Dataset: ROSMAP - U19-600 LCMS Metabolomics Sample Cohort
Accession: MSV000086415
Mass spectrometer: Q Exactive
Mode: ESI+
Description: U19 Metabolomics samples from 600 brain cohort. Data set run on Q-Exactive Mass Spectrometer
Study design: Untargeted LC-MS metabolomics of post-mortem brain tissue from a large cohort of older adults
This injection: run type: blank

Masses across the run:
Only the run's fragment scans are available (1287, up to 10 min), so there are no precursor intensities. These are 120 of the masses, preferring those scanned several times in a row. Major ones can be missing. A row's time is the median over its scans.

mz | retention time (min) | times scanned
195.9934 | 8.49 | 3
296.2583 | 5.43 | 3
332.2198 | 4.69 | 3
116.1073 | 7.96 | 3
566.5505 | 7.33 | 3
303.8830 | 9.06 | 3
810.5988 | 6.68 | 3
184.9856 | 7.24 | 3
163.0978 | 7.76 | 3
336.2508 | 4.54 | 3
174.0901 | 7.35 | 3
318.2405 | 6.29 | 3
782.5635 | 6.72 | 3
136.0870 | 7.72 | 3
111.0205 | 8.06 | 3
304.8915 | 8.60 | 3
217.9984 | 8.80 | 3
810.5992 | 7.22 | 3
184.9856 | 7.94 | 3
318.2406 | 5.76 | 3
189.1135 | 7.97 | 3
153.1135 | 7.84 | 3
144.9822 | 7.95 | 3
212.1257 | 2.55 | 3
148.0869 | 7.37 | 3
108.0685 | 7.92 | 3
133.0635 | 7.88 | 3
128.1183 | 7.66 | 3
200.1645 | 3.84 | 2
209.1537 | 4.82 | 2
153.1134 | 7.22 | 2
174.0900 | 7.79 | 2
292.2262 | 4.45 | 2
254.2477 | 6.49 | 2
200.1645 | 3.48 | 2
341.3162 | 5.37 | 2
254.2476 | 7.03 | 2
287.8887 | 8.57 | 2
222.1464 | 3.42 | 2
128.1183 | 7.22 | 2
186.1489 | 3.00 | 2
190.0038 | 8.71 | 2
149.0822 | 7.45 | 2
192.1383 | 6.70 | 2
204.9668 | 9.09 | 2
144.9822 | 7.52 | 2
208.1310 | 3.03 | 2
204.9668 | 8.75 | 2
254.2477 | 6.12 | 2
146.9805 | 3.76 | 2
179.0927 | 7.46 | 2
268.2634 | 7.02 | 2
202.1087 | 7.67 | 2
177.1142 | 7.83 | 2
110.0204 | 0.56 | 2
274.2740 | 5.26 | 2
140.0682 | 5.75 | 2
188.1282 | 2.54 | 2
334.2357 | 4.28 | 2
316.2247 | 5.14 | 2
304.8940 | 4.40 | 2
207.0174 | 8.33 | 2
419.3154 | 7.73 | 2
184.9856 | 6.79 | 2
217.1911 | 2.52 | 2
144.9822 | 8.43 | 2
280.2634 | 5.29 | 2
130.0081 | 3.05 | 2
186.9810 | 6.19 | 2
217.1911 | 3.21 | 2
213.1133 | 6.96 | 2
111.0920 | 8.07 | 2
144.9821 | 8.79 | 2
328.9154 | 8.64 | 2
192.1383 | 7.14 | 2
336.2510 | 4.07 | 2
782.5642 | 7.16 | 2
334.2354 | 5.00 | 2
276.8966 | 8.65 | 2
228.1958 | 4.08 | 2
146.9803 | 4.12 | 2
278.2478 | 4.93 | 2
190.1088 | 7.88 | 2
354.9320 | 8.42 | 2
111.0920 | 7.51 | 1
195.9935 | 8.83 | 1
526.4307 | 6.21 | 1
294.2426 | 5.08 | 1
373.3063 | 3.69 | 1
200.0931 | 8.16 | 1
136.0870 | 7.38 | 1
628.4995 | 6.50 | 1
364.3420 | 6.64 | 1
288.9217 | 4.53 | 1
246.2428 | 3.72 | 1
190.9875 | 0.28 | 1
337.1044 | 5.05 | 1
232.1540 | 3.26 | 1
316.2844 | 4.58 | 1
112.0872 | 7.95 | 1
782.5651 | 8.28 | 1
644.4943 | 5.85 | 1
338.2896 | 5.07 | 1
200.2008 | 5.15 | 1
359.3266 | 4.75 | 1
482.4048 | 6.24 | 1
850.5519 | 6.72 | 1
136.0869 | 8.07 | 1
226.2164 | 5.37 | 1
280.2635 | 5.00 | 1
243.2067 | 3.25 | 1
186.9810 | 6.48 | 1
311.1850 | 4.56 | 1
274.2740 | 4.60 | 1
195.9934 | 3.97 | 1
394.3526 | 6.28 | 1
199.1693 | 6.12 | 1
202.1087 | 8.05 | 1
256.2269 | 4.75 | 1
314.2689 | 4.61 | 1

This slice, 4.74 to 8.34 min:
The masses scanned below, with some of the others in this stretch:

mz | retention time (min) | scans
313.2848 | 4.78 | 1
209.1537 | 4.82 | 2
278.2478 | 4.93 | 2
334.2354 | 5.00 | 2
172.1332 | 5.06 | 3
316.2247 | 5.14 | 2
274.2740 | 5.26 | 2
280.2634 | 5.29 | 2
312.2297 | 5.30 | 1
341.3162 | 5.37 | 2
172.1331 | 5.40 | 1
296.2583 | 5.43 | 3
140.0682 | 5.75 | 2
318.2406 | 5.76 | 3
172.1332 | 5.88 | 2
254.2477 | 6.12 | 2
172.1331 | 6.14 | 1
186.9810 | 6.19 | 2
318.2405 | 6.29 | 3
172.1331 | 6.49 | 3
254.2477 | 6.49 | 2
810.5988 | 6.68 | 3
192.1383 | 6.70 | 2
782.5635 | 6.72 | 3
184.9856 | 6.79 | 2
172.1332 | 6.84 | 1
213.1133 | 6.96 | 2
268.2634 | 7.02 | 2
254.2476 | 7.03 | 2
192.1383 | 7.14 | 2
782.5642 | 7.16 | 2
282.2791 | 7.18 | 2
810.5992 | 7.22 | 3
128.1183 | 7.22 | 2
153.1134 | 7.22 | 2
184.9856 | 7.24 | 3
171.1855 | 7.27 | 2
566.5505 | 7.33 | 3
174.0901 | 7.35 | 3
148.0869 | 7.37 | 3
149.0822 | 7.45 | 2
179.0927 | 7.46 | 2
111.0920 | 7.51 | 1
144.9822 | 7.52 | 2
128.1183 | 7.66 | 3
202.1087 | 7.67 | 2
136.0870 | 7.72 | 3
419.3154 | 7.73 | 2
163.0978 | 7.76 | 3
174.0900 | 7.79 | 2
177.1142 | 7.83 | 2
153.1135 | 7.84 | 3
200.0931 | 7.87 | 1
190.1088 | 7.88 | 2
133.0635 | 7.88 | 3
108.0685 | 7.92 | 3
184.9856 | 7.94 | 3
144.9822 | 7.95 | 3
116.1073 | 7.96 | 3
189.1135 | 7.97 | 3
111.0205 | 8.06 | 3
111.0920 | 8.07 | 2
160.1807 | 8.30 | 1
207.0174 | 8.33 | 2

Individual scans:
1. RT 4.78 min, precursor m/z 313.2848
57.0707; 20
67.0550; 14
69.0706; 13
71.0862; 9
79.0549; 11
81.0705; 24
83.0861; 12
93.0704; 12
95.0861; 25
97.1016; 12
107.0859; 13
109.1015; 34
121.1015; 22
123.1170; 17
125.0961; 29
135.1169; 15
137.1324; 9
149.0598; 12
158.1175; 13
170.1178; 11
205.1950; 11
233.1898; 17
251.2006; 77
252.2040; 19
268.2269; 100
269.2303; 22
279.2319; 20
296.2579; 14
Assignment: Composition C18H37N2O2+; not identified further. This ion alone may not settle the call.
Peak formulas, by exact mass:
- 268.2269 = C16H30NO2+ (C2H7N lost)
- 205.1950 = C15H25+
- 170.1178 = C9H16NO2+ (C9H21N lost)
- 158.1175 = C8H16NO2+ (C10H21N lost)
- 137.1324 = C10H17+ (C8H20N2O2 lost)
- 135.1169 = C10H15+
- 125.0961 = C8H13O+ (C10H24N2O lost)
- 123.1170 = C9H15+ (C9H22N2O2 lost)
- 121.1015 = C9H13+
- 109.1015 = C8H13+
- 107.0859 = C8H11+
- 97.1016 = C7H13+
- 95.0861 = C7H11+
- 93.0704 = C7H9+
- 83.0861 = C6H11+
- 81.0705 = C6H9+
- 79.0549 = C6H7+
- 71.0862 = C5H11+
- 69.0706 = C5H9+
- 67.0550 = C5H7+
- 57.0707 = C4H9+

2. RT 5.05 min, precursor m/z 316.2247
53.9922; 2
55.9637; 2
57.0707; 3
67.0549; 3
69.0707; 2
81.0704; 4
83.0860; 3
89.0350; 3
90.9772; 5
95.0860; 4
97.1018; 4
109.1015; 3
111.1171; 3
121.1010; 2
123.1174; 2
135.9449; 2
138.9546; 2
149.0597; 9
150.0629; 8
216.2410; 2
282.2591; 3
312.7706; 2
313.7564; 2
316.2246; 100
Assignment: Composition C18H31NNaO2+; not identified further. This ion alone may not settle the call.
Peak formulas, by exact mass:
- 316.2246 = C18H31NNaO2+ precursor
- 149.0597 = C9H9O2+
- 123.1174 = C9H15+ (C9H16NNaO2 lost)
- 121.1010 = C9H13+ (C9H18NNaO2 lost)
- 111.1171 = C8H15+
- 109.1015 = C8H13+
- 97.1018 = C7H13+
- 95.0860 = C7H11+
- 83.0860 = C6H11+
- 81.0704 = C6H9+
- 69.0707 = C5H9+
- 67.0549 = C5H7+
- 57.0707 = C4H9+

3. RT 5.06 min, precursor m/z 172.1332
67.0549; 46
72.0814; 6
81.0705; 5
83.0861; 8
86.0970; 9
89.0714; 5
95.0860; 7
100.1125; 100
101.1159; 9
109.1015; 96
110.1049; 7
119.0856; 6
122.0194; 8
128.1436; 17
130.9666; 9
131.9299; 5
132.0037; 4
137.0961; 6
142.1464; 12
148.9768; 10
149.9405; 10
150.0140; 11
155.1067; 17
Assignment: Composition C9H18NO2+; not identified further.
Peak formulas, by exact mass:
- 155.1067 = C9H15O2+ (NH3 lost)
- 137.0961 = C9H13O+ (H2O + NH3 lost)
- 119.0856 = C9H11+ (2 H2O + NH3 lost)
- 109.1015 = C8H13+ (CH5NO2 lost)
- 95.0860 = C7H11+ (C2H7NO2 lost)
- 83.0861 = C6H11+ (C3H7NO2 lost)
- 81.0705 = C6H9+ (C3H9NO2 lost)
- 67.0549 = C5H7+ (C4H11NO2 lost)

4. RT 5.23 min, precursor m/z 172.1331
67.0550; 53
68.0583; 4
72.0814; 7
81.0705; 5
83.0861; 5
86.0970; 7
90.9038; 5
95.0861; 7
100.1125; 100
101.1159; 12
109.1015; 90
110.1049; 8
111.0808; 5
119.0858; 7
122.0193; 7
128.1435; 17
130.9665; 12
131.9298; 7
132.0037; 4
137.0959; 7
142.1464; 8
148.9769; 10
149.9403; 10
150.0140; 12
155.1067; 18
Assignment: Composition C9H18NO2+; not identified further.
Peak formulas, by exact mass:
- 155.1067 = C9H15O2+ (NH3 lost)
- 137.0959 = C9H13O+ (H2O + NH3 lost)
- 119.0858 = C9H11+ (2 H2O + NH3 lost)
- 111.0808 = C7H11O+ (C2H7NO lost)
- 109.1015 = C8H13+ (CH5NO2 lost)
- 95.0861 = C7H11+ (C2H7NO2 lost)
- 83.0861 = C6H11+ (C3H7NO2 lost)
- 81.0705 = C6H9+ (C3H9NO2 lost)
- 67.0550 = C5H7+ (C4H11NO2 lost)

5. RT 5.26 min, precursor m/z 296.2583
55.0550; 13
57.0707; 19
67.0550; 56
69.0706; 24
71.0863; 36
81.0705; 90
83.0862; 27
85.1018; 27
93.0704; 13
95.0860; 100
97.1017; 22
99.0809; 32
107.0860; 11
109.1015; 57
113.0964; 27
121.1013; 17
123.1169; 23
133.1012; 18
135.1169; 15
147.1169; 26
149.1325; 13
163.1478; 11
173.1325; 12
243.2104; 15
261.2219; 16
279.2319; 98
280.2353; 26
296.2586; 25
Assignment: Composition C18H34NO2+; not identified further.
Peak formulas, by exact mass:
- 296.2586 = C18H34NO2+ precursor
- 279.2319 = C18H31O2+ (NH3 lost)
- 261.2219 = C18H29O+ (H2O + NH3 lost)
- 243.2104 = C18H27+ (2 H2O + NH3 lost)
- 163.1478 = C12H19+ (C6H15NO2 lost)
- 149.1325 = C11H17+ (C7H17NO2 lost)
- 147.1169 = C11H15+
- 135.1169 = C10H15+ (C8H19NO2 lost)
- 133.1012 = C10H13+
- 123.1169 = C9H15+ (C9H19NO2 lost)
- 121.1013 = C9H13+ (C9H21NO2 lost)
- 113.0964 = C7H13O+ (C11H21NO lost)
- 109.1015 = C8H13+ (C10H21NO2 lost)
- 107.0860 = C8H11+ (C10H23NO2 lost)
- 99.0809 = C6H11O+ (C12H23NO lost)
- 97.1017 = C7H13+ (C11H21NO2 lost)
- 95.0860 = C7H11+
- 93.0704 = C7H9+
- 85.1018 = C6H13+
- 83.0862 = C6H11+
- 81.0705 = C6H9+
- 71.0863 = C5H11+
- 69.0706 = C5H9+
- 67.0550 = C5H7+
- 57.0707 = C4H9+
- 55.0550 = C4H7+

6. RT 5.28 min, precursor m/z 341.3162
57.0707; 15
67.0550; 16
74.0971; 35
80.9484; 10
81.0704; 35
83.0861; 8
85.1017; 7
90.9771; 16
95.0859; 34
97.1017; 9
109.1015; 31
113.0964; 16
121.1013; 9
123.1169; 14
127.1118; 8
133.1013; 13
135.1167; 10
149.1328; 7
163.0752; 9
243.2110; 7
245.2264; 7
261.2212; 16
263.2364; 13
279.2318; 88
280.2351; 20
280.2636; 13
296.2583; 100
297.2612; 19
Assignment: Composition C20H41N2O2+; not identified further. This ion alone may not settle the call.
Peak formulas, by exact mass:
- 296.2583 = C18H34NO2+ (C2H7N lost)
- 280.2636 = C18H34NO+ (C2H7NO lost)
- 245.2264 = C18H29+
- 149.1328 = C11H17+
- 135.1167 = C10H15+
- 133.1013 = C10H13+
- 127.1118 = C8H15O+
- 123.1169 = C9H15+
- 121.1013 = C9H13+
- 113.0964 = C7H13O+
- 109.1015 = C8H13+
- 97.1017 = C7H13+
- 95.0859 = C7H11+
- 85.1017 = C6H13+
- 83.0861 = C6H11+
- 81.0704 = C6H9+
- 74.0971 = C4H12N+
- 67.0550 = C5H7+
- 57.0707 = C4H9+

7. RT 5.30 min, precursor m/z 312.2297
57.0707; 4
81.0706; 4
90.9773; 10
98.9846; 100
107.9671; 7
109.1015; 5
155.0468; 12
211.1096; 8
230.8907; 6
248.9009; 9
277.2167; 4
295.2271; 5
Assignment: Composition C16H35KNO2+; not identified further. This ion alone may not settle the call.
Peak formulas, by exact mass:
- 211.1096 = C10H20KO2+ (C6H15N lost)
- 155.0468 = C6H12KO2+ (C10H23N lost)
- 109.1015 = C8H13+
- 98.9846 = C2H4KO2+
- 81.0706 = C6H9+
- 57.0707 = C4H9+

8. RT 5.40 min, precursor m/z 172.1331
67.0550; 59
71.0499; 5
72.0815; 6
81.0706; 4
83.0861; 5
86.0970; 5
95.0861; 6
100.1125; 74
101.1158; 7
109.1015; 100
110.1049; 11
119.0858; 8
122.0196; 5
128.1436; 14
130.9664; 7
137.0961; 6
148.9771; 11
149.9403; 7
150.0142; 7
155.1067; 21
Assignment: Composition C9H18NO2+; not identified further.
Peak formulas, by exact mass:
- 155.1067 = C9H15O2+ (NH3 lost)
- 137.0961 = C9H13O+ (H2O + NH3 lost)
- 119.0858 = C9H11+ (2 H2O + NH3 lost)
- 109.1015 = C8H13+ (CH5NO2 lost)
- 95.0861 = C7H11+ (C2H7NO2 lost)
- 83.0861 = C6H11+ (C3H7NO2 lost)
- 81.0706 = C6H9+ (C3H9NO2 lost)
- 71.0499 = C4H7O+ (C5H11NO lost)
- 67.0550 = C5H7+ (C4H11NO2 lost)

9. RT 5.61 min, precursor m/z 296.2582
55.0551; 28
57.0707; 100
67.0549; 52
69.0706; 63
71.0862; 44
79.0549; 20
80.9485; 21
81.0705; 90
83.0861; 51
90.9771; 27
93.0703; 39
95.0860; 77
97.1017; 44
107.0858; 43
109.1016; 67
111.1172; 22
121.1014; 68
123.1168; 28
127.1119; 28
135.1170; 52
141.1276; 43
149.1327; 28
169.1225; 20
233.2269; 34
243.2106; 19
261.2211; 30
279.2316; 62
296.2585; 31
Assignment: Composition C18H34NO2+; not identified further.
Peak formulas, by exact mass:
- 296.2585 = C18H34NO2+ precursor
- 261.2211 = C18H29O+ (H2O + NH3 lost)
- 243.2106 = C18H27+ (2 H2O + NH3 lost)
- 233.2269 = C17H29+ (CH5NO2 lost)
- 169.1225 = C10H17O2+ (C8H17N lost)
- 149.1327 = C11H17+ (C7H17NO2 lost)
- 141.1276 = C9H17O+ (C9H17NO lost)
- 135.1170 = C10H15+ (C8H19NO2 lost)
- 127.1119 = C8H15O+ (C10H19NO lost)
- 123.1168 = C9H15+ (C9H19NO2 lost)
- 121.1014 = C9H13+ (C9H21NO2 lost)
- 111.1172 = C8H15+ (C10H19NO2 lost)
- 109.1016 = C8H13+ (C10H21NO2 lost)
- 107.0858 = C8H11+ (C10H23NO2 lost)
- 97.1017 = C7H13+ (C11H21NO2 lost)
- 95.0860 = C7H11+
- 93.0703 = C7H9+
- 83.0861 = C6H11+
- 81.0705 = C6H9+
- 79.0549 = C6H7+
- 71.0862 = C5H11+
- 69.0706 = C5H9+
- 67.0549 = C5H7+
- 57.0707 = C4H9+
- 55.0551 = C4H7+

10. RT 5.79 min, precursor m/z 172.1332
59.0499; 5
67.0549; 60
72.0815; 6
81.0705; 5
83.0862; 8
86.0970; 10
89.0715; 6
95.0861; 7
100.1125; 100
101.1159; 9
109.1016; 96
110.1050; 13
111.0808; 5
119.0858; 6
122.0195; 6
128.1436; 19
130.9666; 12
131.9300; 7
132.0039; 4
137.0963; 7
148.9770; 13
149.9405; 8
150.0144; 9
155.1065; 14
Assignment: Composition C9H18NO2+; not identified further.
Peak formulas, by exact mass:
- 155.1065 = C9H15O2+ (NH3 lost)
- 137.0963 = C9H13O+ (H2O + NH3 lost)
- 119.0858 = C9H11+ (2 H2O + NH3 lost)
- 111.0808 = C7H11O+ (C2H7NO lost)
- 109.1016 = C8H13+ (CH5NO2 lost)
- 95.0861 = C7H11+ (C2H7NO2 lost)
- 83.0862 = C6H11+ (C3H7NO2 lost)
- 81.0705 = C6H9+ (C3H9NO2 lost)
- 67.0549 = C5H7+ (C4H11NO2 lost)
- 59.0499 = C3H7O+ (C6H11NO lost)

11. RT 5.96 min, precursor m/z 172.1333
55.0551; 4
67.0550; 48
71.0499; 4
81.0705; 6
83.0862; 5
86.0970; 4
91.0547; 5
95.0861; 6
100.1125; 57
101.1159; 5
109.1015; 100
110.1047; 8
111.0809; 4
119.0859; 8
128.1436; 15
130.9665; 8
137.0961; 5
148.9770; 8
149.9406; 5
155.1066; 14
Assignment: Composition C9H18NO2+; not identified further.
Peak formulas, by exact mass:
- 155.1066 = C9H15O2+ (NH3 lost)
- 137.0961 = C9H13O+ (H2O + NH3 lost)
- 119.0859 = C9H11+ (2 H2O + NH3 lost)
- 111.0809 = C7H11O+ (C2H7NO lost)
- 109.1015 = C8H13+ (CH5NO2 lost)
- 95.0861 = C7H11+ (C2H7NO2 lost)
- 91.0547 = C7H7+
- 83.0862 = C6H11+ (C3H7NO2 lost)
- 81.0705 = C6H9+ (C3H9NO2 lost)
- 71.0499 = C4H7O+ (C5H11NO lost)
- 67.0550 = C5H7+ (C4H11NO2 lost)
- 55.0551 = C4H7+ (C5H11NO2 lost)

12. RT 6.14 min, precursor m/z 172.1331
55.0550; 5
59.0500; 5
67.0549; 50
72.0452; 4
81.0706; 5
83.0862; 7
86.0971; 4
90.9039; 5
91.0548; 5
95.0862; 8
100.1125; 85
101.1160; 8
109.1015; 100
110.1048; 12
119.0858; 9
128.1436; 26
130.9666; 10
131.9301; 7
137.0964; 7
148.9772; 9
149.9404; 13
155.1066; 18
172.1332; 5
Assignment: Composition C9H18NO2+; not identified further.
Peak formulas, by exact mass:
- 172.1332 = C9H18NO2+ precursor
- 155.1066 = C9H15O2+ (NH3 lost)
- 137.0964 = C9H13O+ (H2O + NH3 lost)
- 119.0858 = C9H11+ (2 H2O + NH3 lost)
- 109.1015 = C8H13+ (CH5NO2 lost)
- 95.0862 = C7H11+ (C2H7NO2 lost)
- 91.0548 = C7H7+
- 83.0862 = C6H11+ (C3H7NO2 lost)
- 81.0706 = C6H9+ (C3H9NO2 lost)
- 67.0549 = C5H7+ (C4H11NO2 lost)
- 59.0500 = C3H7O+ (C6H11NO lost)
- 55.0550 = C4H7+ (C5H11NO2 lost)

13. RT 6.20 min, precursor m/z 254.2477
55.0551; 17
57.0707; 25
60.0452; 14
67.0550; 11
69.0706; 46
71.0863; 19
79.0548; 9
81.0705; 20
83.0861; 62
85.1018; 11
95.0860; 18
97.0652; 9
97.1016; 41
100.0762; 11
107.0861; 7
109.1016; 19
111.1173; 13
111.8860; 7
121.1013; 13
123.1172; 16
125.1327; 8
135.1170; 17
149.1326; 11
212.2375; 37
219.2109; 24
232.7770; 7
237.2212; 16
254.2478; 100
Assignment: Composition C16H32NO+; not identified further.
Peak formulas, by exact mass:
- 254.2478 = C16H32NO+ precursor
- 237.2212 = C16H29O+ (NH3 lost)
- 219.2109 = C16H27+ (H2O + NH3 lost)
- 212.2375 = C14H30N+ (C2H2O lost)
- 135.1170 = C10H15+
- 125.1327 = C9H17+ (C7H15NO lost)
- 123.1172 = C9H15+ (C7H17NO lost)
- 121.1013 = C9H13+
- 111.1173 = C8H15+ (C8H17NO lost)
- 109.1016 = C8H13+ (C8H19NO lost)
- 107.0861 = C8H11+
- 100.0762 = C5H10NO+ (C11H22 lost)
- 97.1016 = C7H13+ (C9H19NO lost)
- 97.0652 = C6H9O+ (C10H23N lost)
- 95.0860 = C7H11+ (C9H21NO lost)
- 85.1018 = C6H13+ (C10H19NO lost)
- 83.0861 = C6H11+ (C10H21NO lost)
- 81.0705 = C6H9+ (C10H23NO lost)
- 79.0548 = C6H7+
- 71.0863 = C5H11+ (C11H21NO lost)
- 69.0706 = C5H9+ (C11H23NO lost)
- 67.0550 = C5H7+ (C11H25NO lost)
- 60.0452 = C2H6NO+ (C14H26 lost)
- 57.0707 = C4H9+ (C12H23NO lost)
- 55.0551 = C4H7+ (C12H25NO lost)

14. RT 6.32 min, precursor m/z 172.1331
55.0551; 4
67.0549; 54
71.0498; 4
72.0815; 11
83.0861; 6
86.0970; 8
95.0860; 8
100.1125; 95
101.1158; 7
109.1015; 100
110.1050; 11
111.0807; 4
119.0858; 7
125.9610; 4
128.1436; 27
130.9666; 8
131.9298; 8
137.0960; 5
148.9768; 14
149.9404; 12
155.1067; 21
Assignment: Composition C9H18NO2+; not identified further.
Peak formulas, by exact mass:
- 155.1067 = C9H15O2+ (NH3 lost)
- 137.0960 = C9H13O+ (H2O + NH3 lost)
- 119.0858 = C9H11+ (2 H2O + NH3 lost)
- 111.0807 = C7H11O+ (C2H7NO lost)
- 109.1015 = C8H13+ (CH5NO2 lost)
- 95.0860 = C7H11+ (C2H7NO2 lost)
- 83.0861 = C6H11+ (C3H7NO2 lost)
- 71.0498 = C4H7O+ (C5H11NO lost)
- 67.0549 = C5H7+ (C4H11NO2 lost)
- 55.0551 = C4H7+ (C5H11NO2 lost)

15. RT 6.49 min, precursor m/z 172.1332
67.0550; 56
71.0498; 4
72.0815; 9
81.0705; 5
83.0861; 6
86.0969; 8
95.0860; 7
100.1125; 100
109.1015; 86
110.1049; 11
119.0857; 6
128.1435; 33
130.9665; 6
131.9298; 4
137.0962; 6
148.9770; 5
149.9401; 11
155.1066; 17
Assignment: Composition C9H18NO2+; not identified further.
Peak formulas, by exact mass:
- 155.1066 = C9H15O2+ (NH3 lost)
- 137.0962 = C9H13O+ (H2O + NH3 lost)
- 119.0857 = C9H11+ (2 H2O + NH3 lost)
- 109.1015 = C8H13+ (CH5NO2 lost)
- 95.0860 = C7H11+ (C2H7NO2 lost)
- 83.0861 = C6H11+ (C3H7NO2 lost)
- 81.0705 = C6H9+ (C3H9NO2 lost)
- 71.0498 = C4H7O+ (C5H11NO lost)
- 67.0550 = C5H7+ (C4H11NO2 lost)

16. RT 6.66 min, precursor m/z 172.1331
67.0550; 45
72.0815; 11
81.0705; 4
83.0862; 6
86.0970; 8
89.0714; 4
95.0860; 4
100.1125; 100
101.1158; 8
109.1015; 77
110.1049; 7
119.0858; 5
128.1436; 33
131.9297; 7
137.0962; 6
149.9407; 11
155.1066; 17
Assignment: Composition C9H18NO2+; not identified further.
Peak formulas, by exact mass:
- 155.1066 = C9H15O2+ (NH3 lost)
- 137.0962 = C9H13O+ (H2O + NH3 lost)
- 119.0858 = C9H11+ (2 H2O + NH3 lost)
- 109.1015 = C8H13+ (CH5NO2 lost)
- 95.0860 = C7H11+ (C2H7NO2 lost)
- 83.0862 = C6H11+ (C3H7NO2 lost)
- 81.0705 = C6H9+ (C3H9NO2 lost)
- 67.0550 = C5H7+ (C4H11NO2 lost)

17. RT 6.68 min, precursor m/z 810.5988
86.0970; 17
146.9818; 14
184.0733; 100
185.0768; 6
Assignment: C46H85NO8P+; most likely C46H84NO8P as [M+H]+. No structure assigned. Class: Glycerophospholipids.
Peak formulas, by exact mass:
- 184.0733 = C5H15NO4P+
- 86.0970 = C5H12N+

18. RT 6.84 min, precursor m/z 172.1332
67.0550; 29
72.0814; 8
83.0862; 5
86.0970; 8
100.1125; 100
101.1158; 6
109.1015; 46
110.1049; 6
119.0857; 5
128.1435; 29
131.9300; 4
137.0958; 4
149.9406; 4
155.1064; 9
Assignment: Composition C9H18NO2+; not identified further.
Peak formulas, by exact mass:
- 155.1064 = C9H15O2+ (NH3 lost)
- 137.0958 = C9H13O+ (H2O + NH3 lost)
- 119.0857 = C9H11+ (2 H2O + NH3 lost)
- 109.1015 = C8H13+ (CH5NO2 lost)
- 83.0862 = C6H11+ (C3H7NO2 lost)
- 67.0550 = C5H7+ (C4H11NO2 lost)

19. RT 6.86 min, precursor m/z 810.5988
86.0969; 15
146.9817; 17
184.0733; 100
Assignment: C46H85NO8P+; most likely C46H84NO8P as [M+H]+. No structure assigned. Class: Glycerophospholipids.
Peak formulas, by exact mass:
- 184.0733 = C5H15NO4P+
- 86.0969 = C5H12N+

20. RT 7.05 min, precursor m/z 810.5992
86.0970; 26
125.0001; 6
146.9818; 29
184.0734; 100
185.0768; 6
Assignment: C46H85NO8P+; most likely C46H84NO8P as [M+H]+. No structure assigned. Class: Glycerophospholipids.
Peak formulas, by exact mass:
- 184.0734 = C5H15NO4P+
- 125.0001 = C2H6O4P+
- 86.0970 = C5H12N+

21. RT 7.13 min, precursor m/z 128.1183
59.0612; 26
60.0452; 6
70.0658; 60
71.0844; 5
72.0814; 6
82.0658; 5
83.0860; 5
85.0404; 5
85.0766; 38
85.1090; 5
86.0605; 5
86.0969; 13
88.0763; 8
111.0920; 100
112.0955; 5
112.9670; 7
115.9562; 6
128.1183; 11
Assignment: Composition C6H14N3+; not identified further.
Structure candidates for C6H13N3 [M+H]+, most likely first:
- 2-(2-methyl-4,5-dihydroimidazol-1-yl)ethanamine, CC1=NCCN1CCN (0.10)
- something else (0.90)
Peak formulas, by exact mass:
- 128.1183 = C6H14N3+ precursor
- 111.0920 = C6H11N2+ (NH3 lost)
- 86.0969 = C5H12N+ (CH2N2 lost)
- 85.0766 = C4H9N2+ (C2H5N lost)
- 82.0658 = C5H8N+ (CH6N2 lost)
- 72.0814 = C4H10N+ (C2H4N2 lost)
- 70.0658 = C4H8N+ (C2H6N2 lost)
- 59.0612 = C2H7N2+ (C4H7N lost)

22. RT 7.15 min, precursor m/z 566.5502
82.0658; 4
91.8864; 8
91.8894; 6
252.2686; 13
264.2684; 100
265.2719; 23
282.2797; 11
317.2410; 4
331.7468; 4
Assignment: ceramide; Cer 18:1;O2/18:0; C36H71NO3; [M+H]+.
Peak formulas, by exact mass:
- 282.2797 = C18H36NO+
- 264.2684 = C18H34N+
- 252.2686 = C17H34N+
- 82.0658 = C5H8N+

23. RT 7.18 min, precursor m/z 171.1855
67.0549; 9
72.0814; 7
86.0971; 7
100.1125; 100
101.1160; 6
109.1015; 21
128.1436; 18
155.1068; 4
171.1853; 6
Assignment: C10H23N2+; most likely C10H22N2 as [M+H]+. No structure assigned.
Peak formulas, by exact mass:
- 171.1853 = C10H23N2+ precursor
- 128.1436 = C8H18N+ (C2H5N lost)
- 100.1125 = C6H14N+ (C4H9N lost)
- 86.0971 = C5H12N+ (C5H11N lost)
- 72.0814 = C4H10N+ (C6H13N lost)
- 67.0549 = C5H7+

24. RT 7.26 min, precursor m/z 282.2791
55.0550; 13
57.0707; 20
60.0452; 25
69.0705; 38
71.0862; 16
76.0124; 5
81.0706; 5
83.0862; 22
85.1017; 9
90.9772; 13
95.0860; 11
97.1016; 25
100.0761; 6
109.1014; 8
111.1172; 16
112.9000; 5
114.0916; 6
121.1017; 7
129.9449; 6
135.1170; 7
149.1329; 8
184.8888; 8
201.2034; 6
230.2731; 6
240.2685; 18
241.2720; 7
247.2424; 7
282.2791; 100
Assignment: Composition C18H36NO+; not identified further. Possibly formed in the source.
Peak formulas, by exact mass:
- 282.2791 = C18H36NO+ precursor
- 247.2424 = C18H31+ (H2O + NH3 lost)
- 240.2685 = C16H34N+ (C2H2O lost)
- 149.1329 = C11H17+
- 135.1170 = C10H15+
- 121.1017 = C9H13+
- 114.0916 = C6H12NO+ (C12H24 lost)
- 111.1172 = C8H15+ (C10H21NO lost)
- 109.1014 = C8H13+ (C10H23NO lost)
- 100.0761 = C5H10NO+ (C13H26 lost)
- 97.1016 = C7H13+ (C11H23NO lost)
- 95.0860 = C7H11+ (C11H25NO lost)
- 85.1017 = C6H13+ (C12H23NO lost)
- 83.0862 = C6H11+ (C12H25NO lost)
- 81.0706 = C6H9+
- 71.0862 = C5H11+
- 69.0705 = C5H9+
- 60.0452 = C2H6NO+
- 57.0707 = C4H9+
- 55.0550 = C4H7+

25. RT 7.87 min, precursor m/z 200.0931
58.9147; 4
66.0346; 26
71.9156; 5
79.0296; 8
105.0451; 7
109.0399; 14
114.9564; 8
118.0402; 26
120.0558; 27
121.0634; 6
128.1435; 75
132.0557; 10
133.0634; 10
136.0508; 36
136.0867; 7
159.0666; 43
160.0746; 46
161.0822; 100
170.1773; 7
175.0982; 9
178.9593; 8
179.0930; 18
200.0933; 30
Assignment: Composition C10H10N5+; not identified further. This ion alone may not settle the call.
Peak formulas, by exact mass:
- 200.0933 = C10H10N5+ precursor
- 161.0822 = C8H9N4+ (C2HN lost)
- 160.0746 = C8H8N4+•
- 159.0666 = C8H7N4+ (C2H3N lost)
- 132.0557 = C7H6N3+ (C3H4N2 lost)
- 120.0558 = C6H6N3+ (C4H4N2 lost)
- 118.0402 = C6H4N3+ (C4H6N2 lost)
- 105.0451 = C6H5N2+ (C4H5N3 lost)
- 79.0296 = C4H3N2+ (C6H7N3 lost)
- 66.0346 = C4H4N+ (C6H6N4 lost)

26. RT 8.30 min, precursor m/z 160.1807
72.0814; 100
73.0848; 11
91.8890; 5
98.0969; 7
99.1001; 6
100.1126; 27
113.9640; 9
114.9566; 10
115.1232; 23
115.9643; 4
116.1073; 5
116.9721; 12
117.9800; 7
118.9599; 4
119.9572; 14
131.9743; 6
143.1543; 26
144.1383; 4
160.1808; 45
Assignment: Composition C8H22N3+; not identified further. Class: Organonitrogen compounds.
Peak formulas, by exact mass:
- 160.1808 = C8H22N3+ precursor
- 143.1543 = C8H19N2+ (NH3 lost)
- 115.1232 = C6H15N2+ (C2H7N lost)
- 100.1126 = C6H14N+ (C2H8N2 lost)
- 72.0814 = C4H10N+ (C4H12N2 lost)

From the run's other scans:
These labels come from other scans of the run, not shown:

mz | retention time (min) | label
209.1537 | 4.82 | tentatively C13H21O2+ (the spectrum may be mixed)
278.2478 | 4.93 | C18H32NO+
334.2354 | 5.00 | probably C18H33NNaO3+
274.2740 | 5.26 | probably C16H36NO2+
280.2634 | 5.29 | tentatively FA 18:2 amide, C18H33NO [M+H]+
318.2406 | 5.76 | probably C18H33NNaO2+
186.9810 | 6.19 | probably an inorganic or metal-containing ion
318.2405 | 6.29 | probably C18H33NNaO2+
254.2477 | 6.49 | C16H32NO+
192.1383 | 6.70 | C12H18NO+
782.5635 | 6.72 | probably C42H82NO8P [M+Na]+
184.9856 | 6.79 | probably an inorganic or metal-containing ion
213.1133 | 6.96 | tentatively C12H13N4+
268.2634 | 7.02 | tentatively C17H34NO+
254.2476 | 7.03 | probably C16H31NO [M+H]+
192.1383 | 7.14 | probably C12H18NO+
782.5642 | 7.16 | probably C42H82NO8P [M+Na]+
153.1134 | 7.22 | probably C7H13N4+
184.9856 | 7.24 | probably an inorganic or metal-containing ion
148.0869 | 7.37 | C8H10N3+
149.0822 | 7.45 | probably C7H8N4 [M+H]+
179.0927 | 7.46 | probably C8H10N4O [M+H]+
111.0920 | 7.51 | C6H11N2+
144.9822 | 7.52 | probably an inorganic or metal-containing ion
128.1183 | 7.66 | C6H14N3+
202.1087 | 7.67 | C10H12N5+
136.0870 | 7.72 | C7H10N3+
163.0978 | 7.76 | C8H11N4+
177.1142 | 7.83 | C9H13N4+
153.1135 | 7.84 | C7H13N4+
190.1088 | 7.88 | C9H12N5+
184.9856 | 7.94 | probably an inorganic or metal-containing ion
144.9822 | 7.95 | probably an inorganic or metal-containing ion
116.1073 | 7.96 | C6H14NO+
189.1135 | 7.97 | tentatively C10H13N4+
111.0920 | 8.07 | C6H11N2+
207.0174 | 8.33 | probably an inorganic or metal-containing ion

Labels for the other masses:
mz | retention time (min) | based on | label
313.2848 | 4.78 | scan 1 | probably C18H37N2O2+
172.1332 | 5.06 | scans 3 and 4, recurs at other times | C9H18NO2+ (perhaps background, or a peak's tail)
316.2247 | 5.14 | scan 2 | probably C18H31NNaO2+
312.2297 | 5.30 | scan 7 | probably C16H35KNO2+
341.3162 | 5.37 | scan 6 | probably C20H41N2O2+
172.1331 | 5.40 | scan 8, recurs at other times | C9H18NO2+ (perhaps background, or a peak's tail)
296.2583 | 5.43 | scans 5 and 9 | C18H34NO2+
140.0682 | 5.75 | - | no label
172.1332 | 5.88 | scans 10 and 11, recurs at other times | C9H18NO2+ (perhaps background, or a peak's tail)
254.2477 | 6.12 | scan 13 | C16H32NO+
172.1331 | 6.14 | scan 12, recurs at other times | C9H18NO2+ (perhaps background, or a peak's tail)
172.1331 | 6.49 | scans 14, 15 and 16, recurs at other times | C9H18NO2+ (perhaps background, or a peak's tail)
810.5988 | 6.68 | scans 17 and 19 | probably C46H84NO8P [M+H]+
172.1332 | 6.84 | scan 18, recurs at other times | C9H18NO2+ (perhaps background, or a peak's tail)
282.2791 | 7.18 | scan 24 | C18H36NO+
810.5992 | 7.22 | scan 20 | probably C46H84NO8P [M+H]+
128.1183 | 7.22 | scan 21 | C6H14N3+
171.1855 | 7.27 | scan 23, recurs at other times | probably C10H22N2 [M+H]+ (perhaps background, or a peak's tail)
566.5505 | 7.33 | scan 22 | Cer 18:1;O2/18:0, C36H71NO3 [M+H]+
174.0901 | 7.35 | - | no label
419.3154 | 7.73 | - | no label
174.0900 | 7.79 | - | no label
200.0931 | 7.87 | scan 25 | probably C10H10N5+
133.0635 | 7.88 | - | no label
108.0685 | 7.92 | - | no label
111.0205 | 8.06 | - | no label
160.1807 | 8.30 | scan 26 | C8H22N3+